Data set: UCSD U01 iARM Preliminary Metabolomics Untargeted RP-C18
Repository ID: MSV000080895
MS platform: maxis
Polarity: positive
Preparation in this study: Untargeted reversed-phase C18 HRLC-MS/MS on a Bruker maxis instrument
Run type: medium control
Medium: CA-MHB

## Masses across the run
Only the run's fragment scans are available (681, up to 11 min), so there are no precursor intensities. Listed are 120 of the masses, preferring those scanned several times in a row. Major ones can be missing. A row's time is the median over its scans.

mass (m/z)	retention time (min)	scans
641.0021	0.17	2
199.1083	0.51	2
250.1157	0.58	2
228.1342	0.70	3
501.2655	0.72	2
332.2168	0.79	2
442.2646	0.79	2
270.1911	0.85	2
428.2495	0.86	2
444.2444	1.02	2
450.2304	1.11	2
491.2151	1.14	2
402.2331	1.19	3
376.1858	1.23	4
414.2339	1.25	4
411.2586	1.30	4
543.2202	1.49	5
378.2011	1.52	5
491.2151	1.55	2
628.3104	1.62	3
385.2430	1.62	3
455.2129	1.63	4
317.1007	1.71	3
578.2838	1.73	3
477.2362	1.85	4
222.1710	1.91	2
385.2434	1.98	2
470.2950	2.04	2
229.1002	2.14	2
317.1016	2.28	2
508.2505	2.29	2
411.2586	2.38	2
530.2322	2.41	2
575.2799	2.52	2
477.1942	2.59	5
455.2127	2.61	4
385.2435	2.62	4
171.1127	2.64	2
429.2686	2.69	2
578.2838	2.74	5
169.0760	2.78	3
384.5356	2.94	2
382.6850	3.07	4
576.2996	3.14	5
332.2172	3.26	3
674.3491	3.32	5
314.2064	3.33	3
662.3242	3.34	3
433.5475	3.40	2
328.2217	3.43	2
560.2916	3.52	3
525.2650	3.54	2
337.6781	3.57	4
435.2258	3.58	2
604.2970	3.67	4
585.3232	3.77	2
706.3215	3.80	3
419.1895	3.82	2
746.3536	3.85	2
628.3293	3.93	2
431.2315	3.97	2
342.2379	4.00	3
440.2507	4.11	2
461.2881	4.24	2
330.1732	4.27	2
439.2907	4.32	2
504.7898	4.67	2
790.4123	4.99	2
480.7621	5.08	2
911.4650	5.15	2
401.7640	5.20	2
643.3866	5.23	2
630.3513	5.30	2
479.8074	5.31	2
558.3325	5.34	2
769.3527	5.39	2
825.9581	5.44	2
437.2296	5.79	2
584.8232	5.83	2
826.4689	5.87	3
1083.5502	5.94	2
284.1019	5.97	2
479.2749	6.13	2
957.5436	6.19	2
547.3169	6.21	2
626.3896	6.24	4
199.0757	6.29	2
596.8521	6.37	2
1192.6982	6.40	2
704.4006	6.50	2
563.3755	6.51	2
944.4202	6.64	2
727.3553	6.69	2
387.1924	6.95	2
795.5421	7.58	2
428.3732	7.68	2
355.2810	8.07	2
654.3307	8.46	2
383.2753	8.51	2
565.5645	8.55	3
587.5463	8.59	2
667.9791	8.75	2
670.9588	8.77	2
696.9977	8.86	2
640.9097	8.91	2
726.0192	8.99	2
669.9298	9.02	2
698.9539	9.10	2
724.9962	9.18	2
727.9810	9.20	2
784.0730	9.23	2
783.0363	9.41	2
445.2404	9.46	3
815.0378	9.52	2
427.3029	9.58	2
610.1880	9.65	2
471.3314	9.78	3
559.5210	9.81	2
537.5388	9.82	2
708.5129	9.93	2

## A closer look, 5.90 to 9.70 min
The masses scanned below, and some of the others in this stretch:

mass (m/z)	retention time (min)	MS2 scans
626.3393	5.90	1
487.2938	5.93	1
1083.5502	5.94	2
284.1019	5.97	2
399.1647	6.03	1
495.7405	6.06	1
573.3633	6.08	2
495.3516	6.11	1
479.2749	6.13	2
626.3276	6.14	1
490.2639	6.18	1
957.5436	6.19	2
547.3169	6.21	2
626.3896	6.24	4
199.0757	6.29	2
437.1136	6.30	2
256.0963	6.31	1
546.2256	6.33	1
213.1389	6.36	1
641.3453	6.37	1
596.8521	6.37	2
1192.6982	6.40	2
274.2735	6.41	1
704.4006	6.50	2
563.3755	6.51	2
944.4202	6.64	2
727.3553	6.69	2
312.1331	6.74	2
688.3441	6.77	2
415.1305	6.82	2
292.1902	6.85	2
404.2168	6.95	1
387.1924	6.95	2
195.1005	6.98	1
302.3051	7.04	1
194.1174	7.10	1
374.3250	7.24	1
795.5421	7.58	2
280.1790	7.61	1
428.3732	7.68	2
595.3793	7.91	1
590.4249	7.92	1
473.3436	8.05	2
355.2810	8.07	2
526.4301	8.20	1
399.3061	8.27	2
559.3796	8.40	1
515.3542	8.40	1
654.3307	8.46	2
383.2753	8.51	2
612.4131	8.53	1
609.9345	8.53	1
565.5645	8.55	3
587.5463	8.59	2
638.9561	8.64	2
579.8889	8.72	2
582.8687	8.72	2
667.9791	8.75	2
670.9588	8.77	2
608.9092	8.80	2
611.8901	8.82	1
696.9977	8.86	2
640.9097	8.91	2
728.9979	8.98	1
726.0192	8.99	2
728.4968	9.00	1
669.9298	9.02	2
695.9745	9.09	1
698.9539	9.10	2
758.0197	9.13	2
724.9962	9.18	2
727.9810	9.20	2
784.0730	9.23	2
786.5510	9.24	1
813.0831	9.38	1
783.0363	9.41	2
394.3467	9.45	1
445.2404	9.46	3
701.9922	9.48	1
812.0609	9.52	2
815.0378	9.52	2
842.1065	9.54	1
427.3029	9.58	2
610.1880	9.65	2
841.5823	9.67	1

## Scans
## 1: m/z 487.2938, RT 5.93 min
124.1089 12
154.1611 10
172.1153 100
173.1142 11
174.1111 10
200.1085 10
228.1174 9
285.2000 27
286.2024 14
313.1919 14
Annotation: Small ions: 154.1611 C10H20N+.

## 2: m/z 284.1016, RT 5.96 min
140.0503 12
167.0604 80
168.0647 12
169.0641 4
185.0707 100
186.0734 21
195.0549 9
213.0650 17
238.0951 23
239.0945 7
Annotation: Tentatively 2-(9H-pyrido[3,4-b]indole-3-carbonylamino)propanoic acid, CC(NC(=O)c1cc2c(cn1)[nH]c1ccccc12)C(=O)O (C15H13N3O3, [M+H]+). Confidence 0.50. Class: Indoles and derivatives.
Annotated peaks: 140.0503 C10H6N+ | 167.0604 C11H7N2+ | 185.0707 C11H9N2O+ (loss of C4H5NO2) | 195.0549 C12H7N2O+ (loss of C3H7NO2) | 213.0650 C12H9N2O2+ (loss of C3H5NO)
Ranked candidates for C15H13N3O3 [M+H]+: 0.50 2-(9H-pyrido[3,4-b]indole-3-carbonylamino)propanoic acid, CC(NC(=O)c1cc2c(cn1)[nH]c1ccccc12)C(=O)O | 0.08 CC(NC(=O)c1nccc2c1[nH]c1ccccc12)C(=O)O (in silico) | 0.42 something else

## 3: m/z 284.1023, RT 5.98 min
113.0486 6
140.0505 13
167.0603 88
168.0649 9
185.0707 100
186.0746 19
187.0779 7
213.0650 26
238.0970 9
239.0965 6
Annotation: C15H14N3O3+; most likely C15H13N3O3 as [M+H]+. No structure assigned. Confidence 0.96. Class: Indoles and derivatives.
Annotated peaks: 140.0505 C10H6N+ | 167.0603 C11H7N2+ | 185.0707 C11H9N2O+ (loss of C4H5NO2) | 213.0650 C12H9N2O2+ (loss of C3H5NO) | 238.0970 C14H12N3O+ (loss of CH2O2)
Ranked candidates for C15H13N3O3 [M+H]+: 0.51 2-(9H-pyrido[3,4-b]indole-3-carbonylamino)propanoic acid, CC(NC(=O)c1cc2c(cn1)[nH]c1ccccc12)C(=O)O | 0.08 CC(NC(=O)c1nccc2c1[nH]c1ccccc12)C(=O)O (in silico) | 0.41 something else

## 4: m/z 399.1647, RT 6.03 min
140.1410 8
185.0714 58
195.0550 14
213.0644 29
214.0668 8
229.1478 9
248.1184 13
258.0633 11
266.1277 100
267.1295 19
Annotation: C20H23N4O5+; most likely C20H22N4O5 as [M+H]+. No structure assigned. A better scan would help confirm this. Confidence 0.91.
Annotated peaks: 185.0714 C11H9N2O+ | 195.0550 C12H7N2O+ | 229.1478 C13H17N4+ | 248.1184 C16H14N3+ | 266.1277 C16H16N3O+
Ranked candidates for C20H22N4O5 [M+H]+: 0.18 CC(C)C(NC(=O)c1cc2c(cn1)[nH]c1ccccc12)C(=O)NC(CO)C(=O)O (in silico) | 0.82 something else

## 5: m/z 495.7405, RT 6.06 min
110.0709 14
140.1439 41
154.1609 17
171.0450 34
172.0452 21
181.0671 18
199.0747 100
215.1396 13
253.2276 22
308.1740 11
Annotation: Small ions: 154.1609 C10H20N+, 140.1439 C9H18N+.

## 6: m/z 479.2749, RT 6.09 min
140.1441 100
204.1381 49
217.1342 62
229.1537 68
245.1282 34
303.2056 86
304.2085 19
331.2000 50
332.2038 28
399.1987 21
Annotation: Ranked ion formulas (unconfirmed): C25H39N2O7+, score 0.12. Small ions: 140.1441 C9H18N+.

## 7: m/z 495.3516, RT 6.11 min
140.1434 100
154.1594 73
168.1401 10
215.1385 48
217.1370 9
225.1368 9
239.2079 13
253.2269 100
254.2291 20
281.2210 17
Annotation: Small ions: 154.1594 C10H20N+, 140.1434 C9H18N+.

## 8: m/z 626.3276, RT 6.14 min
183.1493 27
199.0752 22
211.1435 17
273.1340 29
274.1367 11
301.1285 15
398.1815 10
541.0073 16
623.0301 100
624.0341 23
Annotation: C31H44N7O7+; most likely C31H43N7O7 as [M+H]+. No structure assigned. Much of the strong signal is not assigned to this ion.

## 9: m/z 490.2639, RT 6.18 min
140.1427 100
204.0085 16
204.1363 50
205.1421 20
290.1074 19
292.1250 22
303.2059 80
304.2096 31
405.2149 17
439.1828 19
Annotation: Small ions: 140.1427 C9H18N+.

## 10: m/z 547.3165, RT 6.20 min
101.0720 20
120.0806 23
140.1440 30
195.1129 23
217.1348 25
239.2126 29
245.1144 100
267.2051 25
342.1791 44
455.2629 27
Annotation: Small ions: 140.1440 C9H18N+, 101.0720 C4H9N2O+.

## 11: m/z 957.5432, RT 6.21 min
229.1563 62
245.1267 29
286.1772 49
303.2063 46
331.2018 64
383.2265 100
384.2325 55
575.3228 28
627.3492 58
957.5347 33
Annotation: C51H73N8O10+; most likely C51H72N8O10 as [M+H]+. No structure assigned. A better scan would help confirm this. Confidence 0.76.
Annotated peaks: 229.1563 C11H21N2O3+

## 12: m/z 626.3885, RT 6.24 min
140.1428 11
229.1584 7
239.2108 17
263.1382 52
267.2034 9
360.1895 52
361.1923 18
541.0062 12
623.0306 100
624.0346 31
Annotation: Best ion formula, uncertain: C34H52N5O6+. Confidence 0.58.
Annotated peaks: 140.1428 C9H18N+ | 229.1584 C16H21O+ | 239.2108 C14H27N2O+ | 267.2034 C10H27N4O4+

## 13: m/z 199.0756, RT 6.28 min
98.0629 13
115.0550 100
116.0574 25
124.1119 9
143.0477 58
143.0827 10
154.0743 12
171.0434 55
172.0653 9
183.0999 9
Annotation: C13H11O2+; most likely C13H10O2 as [M+H]+. No structure assigned. Confidence 0.72.
Annotated peaks: 115.0550 C9H7+ (loss of C4H4O2) | 171.0434 C11H7O2+ (loss of C2H4)
Ranked candidates for C13H10O2 [M+H]+: 0.05 3-phenyl-4-prop-2-enylcyclobut-3-ene-1,2-dione, C=CCc1c(-c2ccccc2)c(=O)c1=O | 0.05 2-ethenylbenzo[g][1,3]benzodioxole, C=CC1Oc2ccc3ccccc3c2O1 | 0.04 3H-benzo[f]chromen-8-ol, Oc1ccc2c3c(ccc2c1)OCC=C3 | 0.86 something else

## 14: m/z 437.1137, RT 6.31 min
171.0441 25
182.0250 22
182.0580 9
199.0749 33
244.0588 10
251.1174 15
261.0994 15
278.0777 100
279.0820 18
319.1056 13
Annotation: The ion is C21H22N2NaO5S+. Confidence 1.00.
Annotated peaks: 182.0580 C10H9NNaO+ | 261.0994 C15H14N2NaO+ | 278.0777 C15H13NNaO3+

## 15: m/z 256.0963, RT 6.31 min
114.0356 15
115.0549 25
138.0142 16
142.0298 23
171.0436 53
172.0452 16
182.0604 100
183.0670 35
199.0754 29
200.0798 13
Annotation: C15H14NO3+; most likely C15H13NO3 as [M+H]+. No structure assigned. Confidence 0.78.
Annotated peaks: 115.0549 C9H7+ | 171.0436 C11H7O2+ (loss of C4H7NO) | 182.0604 C12H8NO+ (loss of C3H6O2) | 199.0754 C13H11O2+ (loss of C2H3NO)

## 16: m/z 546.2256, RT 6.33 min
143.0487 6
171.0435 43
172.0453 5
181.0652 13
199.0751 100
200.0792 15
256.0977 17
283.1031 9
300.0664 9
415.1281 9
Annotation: Best ion formula, uncertain: C27H36N3O7S+. Confidence 0.51.
Annotated peaks: 143.0487 C10H7O+

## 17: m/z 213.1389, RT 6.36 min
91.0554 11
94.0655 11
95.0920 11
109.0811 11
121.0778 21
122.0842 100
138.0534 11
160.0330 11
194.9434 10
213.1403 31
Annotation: C14H17N2+; most likely C14H16N2 as [M+H]+. No structure assigned. Confidence 0.83.
Annotated peaks: 91.0554 C7H7+ | 94.0655 C6H8N+ | 121.0778 C7H9N2+ (loss of C7H8) | 213.1403 C14H17N2+ precursor
Ranked candidates for C14H16N2 [M+H]+: 0.14 1-N-benzyl-4-methylbenzene-1,2-diamine, Cc1ccc(NCc2ccccc2)c(N)c1 | 0.86 something else

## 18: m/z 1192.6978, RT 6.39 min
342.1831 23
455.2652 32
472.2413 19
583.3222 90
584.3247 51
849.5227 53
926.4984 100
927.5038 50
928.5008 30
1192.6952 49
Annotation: Best ion formula, uncertain: C60H94N11O14+. Confidence 0.59.

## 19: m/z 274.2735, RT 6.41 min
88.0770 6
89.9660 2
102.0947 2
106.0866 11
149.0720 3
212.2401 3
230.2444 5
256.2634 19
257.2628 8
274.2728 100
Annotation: Best ion formula, uncertain: C16H36NO2+. Confidence 0.86.
Annotated peaks: 88.0770 C4H10NO+ | 106.0866 C4H12NO2+ | 212.2401 C14H30N+ (loss of C2H6O2) | 256.2634 C16H34NO+ (loss of H2O) | 274.2728 C16H36NO2+ precursor

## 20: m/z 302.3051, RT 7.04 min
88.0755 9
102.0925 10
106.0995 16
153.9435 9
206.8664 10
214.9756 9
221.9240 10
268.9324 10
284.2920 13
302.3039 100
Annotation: Best ion formula, uncertain: C18H40NO2+.

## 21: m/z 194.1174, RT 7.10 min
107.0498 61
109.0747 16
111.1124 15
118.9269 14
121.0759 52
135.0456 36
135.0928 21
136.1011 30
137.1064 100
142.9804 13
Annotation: C11H16NO2+; most likely C11H15NO2 as [M+H]+. No structure assigned. Much of the strong signal is not assigned to this ion.

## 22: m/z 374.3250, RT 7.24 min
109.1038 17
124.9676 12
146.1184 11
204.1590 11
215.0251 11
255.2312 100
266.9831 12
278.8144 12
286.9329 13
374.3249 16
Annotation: Ranked ion formulas (unconfirmed): C21H44NO4+, score 0.36.

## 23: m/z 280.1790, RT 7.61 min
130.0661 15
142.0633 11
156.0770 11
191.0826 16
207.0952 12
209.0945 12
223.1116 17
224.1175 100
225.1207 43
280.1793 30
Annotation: Precursor loses C4H8 to 224.1175. Small ions: 130.0661 C9H8N+.

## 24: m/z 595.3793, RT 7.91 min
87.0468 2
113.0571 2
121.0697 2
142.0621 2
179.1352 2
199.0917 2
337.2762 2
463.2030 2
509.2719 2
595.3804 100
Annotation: Best ion formula, uncertain: C31H56NaO9+. Another ion of the same compound would help confirm this.

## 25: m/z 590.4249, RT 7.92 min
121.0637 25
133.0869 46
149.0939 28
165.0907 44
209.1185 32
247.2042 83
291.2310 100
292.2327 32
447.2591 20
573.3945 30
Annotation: [M+NH4]+ of C31H56O9; a weak lead is CCCCCCCCCc1ccc(OCCOCCOCCOCCOCCOCCOCCOCCO)cc1 or something close to it. Confidence 0.52. Class: Benzene and substituted derivatives.
Annotated peaks: 121.0637 C8H9O+ | 165.0907 C10H13O2+ | 209.1185 C12H17O3+ | 247.2042 C17H27O+ | 291.2310 C19H31O2+ | 447.2591 C22H39O9+
Ranked candidates for C31H56O9 [M+NH4]+: 0.19 CCCCCCC(C)(C)c1ccc(OCCOCCOCCOCCOCCOCCOCCOCCO)cc1 | 0.19 CCCCCCCCCc1ccc(OCCOCCOCCOCCOCCOCCOCCOCCO)cc1 | 0.62 something else

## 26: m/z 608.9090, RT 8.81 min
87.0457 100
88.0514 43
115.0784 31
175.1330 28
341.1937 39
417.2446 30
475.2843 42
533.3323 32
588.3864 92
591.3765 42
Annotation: Small ions: 87.0457 C4H7O2+.

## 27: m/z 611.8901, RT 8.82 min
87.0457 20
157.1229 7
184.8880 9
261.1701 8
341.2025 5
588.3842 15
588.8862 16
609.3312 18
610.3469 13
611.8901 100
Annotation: Small ions: 87.0457 C4H7O2+.

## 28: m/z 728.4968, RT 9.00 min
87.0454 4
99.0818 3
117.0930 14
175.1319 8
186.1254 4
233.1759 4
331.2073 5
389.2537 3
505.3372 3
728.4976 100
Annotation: Ranked ion formulas (unconfirmed): C39H70NO11+, score 0.19. Small ions: 117.0930 C6H13O2+, 87.0454 C4H7O2+.

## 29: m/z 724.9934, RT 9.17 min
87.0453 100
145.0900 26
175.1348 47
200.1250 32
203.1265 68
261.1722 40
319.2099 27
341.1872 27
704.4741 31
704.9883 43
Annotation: Precursor loses HF to 704.9883. Small ions: 87.0453 C4H7O2+.

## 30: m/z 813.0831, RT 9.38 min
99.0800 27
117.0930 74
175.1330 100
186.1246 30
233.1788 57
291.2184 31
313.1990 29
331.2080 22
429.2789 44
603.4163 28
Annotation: Small ions: 117.0930 C6H13O2+.

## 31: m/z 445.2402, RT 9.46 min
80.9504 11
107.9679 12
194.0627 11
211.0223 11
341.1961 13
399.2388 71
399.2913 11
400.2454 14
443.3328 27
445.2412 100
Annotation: Precursor loses CH2O2 to 399.2388.

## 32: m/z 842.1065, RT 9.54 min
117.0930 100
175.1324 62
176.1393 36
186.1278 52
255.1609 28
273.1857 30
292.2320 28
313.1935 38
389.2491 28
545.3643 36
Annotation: Small ions: 117.0930 C6H13O2+.

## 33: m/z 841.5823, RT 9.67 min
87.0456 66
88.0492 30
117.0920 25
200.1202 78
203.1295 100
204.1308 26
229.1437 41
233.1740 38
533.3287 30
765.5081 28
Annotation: Small ions: 87.0456 C4H7O2+.

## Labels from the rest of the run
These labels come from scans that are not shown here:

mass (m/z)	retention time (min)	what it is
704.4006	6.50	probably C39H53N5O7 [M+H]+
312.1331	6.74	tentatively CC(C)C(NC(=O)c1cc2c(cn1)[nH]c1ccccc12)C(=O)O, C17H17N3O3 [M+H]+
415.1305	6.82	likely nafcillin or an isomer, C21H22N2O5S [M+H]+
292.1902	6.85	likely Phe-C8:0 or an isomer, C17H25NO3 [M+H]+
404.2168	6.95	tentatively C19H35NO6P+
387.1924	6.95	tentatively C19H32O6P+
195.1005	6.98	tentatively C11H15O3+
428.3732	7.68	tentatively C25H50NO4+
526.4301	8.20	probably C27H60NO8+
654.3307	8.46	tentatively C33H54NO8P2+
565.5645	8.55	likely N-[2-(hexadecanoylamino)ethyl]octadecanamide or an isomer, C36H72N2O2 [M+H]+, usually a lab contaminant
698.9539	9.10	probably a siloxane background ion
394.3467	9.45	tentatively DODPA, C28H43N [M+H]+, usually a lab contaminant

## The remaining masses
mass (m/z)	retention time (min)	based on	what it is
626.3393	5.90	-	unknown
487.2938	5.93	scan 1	unknown
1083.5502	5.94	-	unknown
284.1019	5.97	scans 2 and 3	tentatively 2-(9H-pyrido[3,4-b]indole-3-carbonylamino)propanoic acid, C15H13N3O3 [M+H]+
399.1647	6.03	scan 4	probably C20H22N4O5 [M+H]+
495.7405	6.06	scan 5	unknown
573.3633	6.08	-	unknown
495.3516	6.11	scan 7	unknown
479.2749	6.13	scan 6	unknown
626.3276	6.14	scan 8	probably C31H43N7O7 [M+H]+ (the spectrum may be mixed)
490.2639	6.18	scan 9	unknown
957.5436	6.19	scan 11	probably C51H72N8O10 [M+H]+
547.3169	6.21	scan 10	unknown
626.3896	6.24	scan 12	tentatively C34H52N5O6+
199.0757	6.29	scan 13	probably C13H10O2 [M+H]+
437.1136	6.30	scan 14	C21H22N2NaO5S+
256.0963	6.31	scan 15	probably C15H13NO3 [M+H]+
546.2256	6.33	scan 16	tentatively C27H36N3O7S+
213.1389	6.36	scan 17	probably C14H16N2 [M+H]+
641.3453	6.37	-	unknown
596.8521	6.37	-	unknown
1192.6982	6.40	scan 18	tentatively C60H94N11O14+
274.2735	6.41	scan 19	tentatively C16H36NO2+
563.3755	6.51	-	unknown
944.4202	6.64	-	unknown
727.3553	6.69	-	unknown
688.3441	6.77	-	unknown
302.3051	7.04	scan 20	tentatively C18H40NO2+
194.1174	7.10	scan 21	probably C11H15NO2 [M+H]+ (the spectrum may be mixed)
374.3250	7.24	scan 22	unknown
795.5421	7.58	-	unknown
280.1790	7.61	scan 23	unknown
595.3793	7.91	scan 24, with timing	probably [M+Na]+ of the molecule that gives 590.4249 (tentatively CCCCCCCCCc1ccc(OCCOCCOCCOCCOCCOCCOCCOCCO)cc1 or an isomer), usually a lab contaminant
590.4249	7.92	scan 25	tentatively CCCCCCCCCc1ccc(OCCOCCOCCOCCOCCOCCOCCOCCO)cc1 or an isomer, C31H56O9 [M+NH4]+, usually a lab contaminant
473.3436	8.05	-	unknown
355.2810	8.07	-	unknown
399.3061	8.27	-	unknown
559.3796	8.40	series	probably an ethoxylated polymer, one of a series 44.026 Da apart in neutral mass
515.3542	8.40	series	probably an ethoxylated polymer, one of a series 44.026 Da apart in neutral mass
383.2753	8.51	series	probably an ethoxylated polymer, one of a series 44.026 Da apart in neutral mass
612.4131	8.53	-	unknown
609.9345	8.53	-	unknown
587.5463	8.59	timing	probably [M+Na]+ of the molecule that gives 565.5645 (likely N-[2-(hexadecanoylamino)ethyl]octadecanamide or an isomer), usually a lab contaminant
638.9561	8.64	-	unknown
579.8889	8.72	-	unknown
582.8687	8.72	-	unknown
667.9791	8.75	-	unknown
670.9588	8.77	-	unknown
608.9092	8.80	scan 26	unknown
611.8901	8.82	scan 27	unknown
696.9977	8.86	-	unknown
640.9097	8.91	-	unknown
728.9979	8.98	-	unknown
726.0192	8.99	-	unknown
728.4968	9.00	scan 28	unknown
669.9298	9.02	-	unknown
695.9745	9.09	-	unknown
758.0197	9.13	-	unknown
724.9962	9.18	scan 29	unknown
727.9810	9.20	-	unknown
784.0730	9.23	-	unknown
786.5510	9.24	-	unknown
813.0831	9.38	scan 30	unknown
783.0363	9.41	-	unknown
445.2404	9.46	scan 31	unknown
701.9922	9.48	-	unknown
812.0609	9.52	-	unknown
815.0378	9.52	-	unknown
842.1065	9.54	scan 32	unknown
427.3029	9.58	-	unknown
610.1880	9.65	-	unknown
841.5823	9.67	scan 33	unknown

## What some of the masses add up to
- At 7.92 min, 2 masses probably come from one molecule, tentatively CCCCCCCCCc1ccc(OCCOCCOCCOCCOCCOCCOCCOCCO)cc1 or an isomer (C31H56O9), usually a lab contaminant: 590.4249 [M+NH4]+ and 595.3793 [M+Na]+.
- At 8.55 min, 2 masses probably come from one molecule, likely N-[2-(hexadecanoylamino)ethyl]octadecanamide or an isomer (C36H72N2O2), usually a lab contaminant: 565.5645 [M+H]+ and 587.5463 [M+Na]+.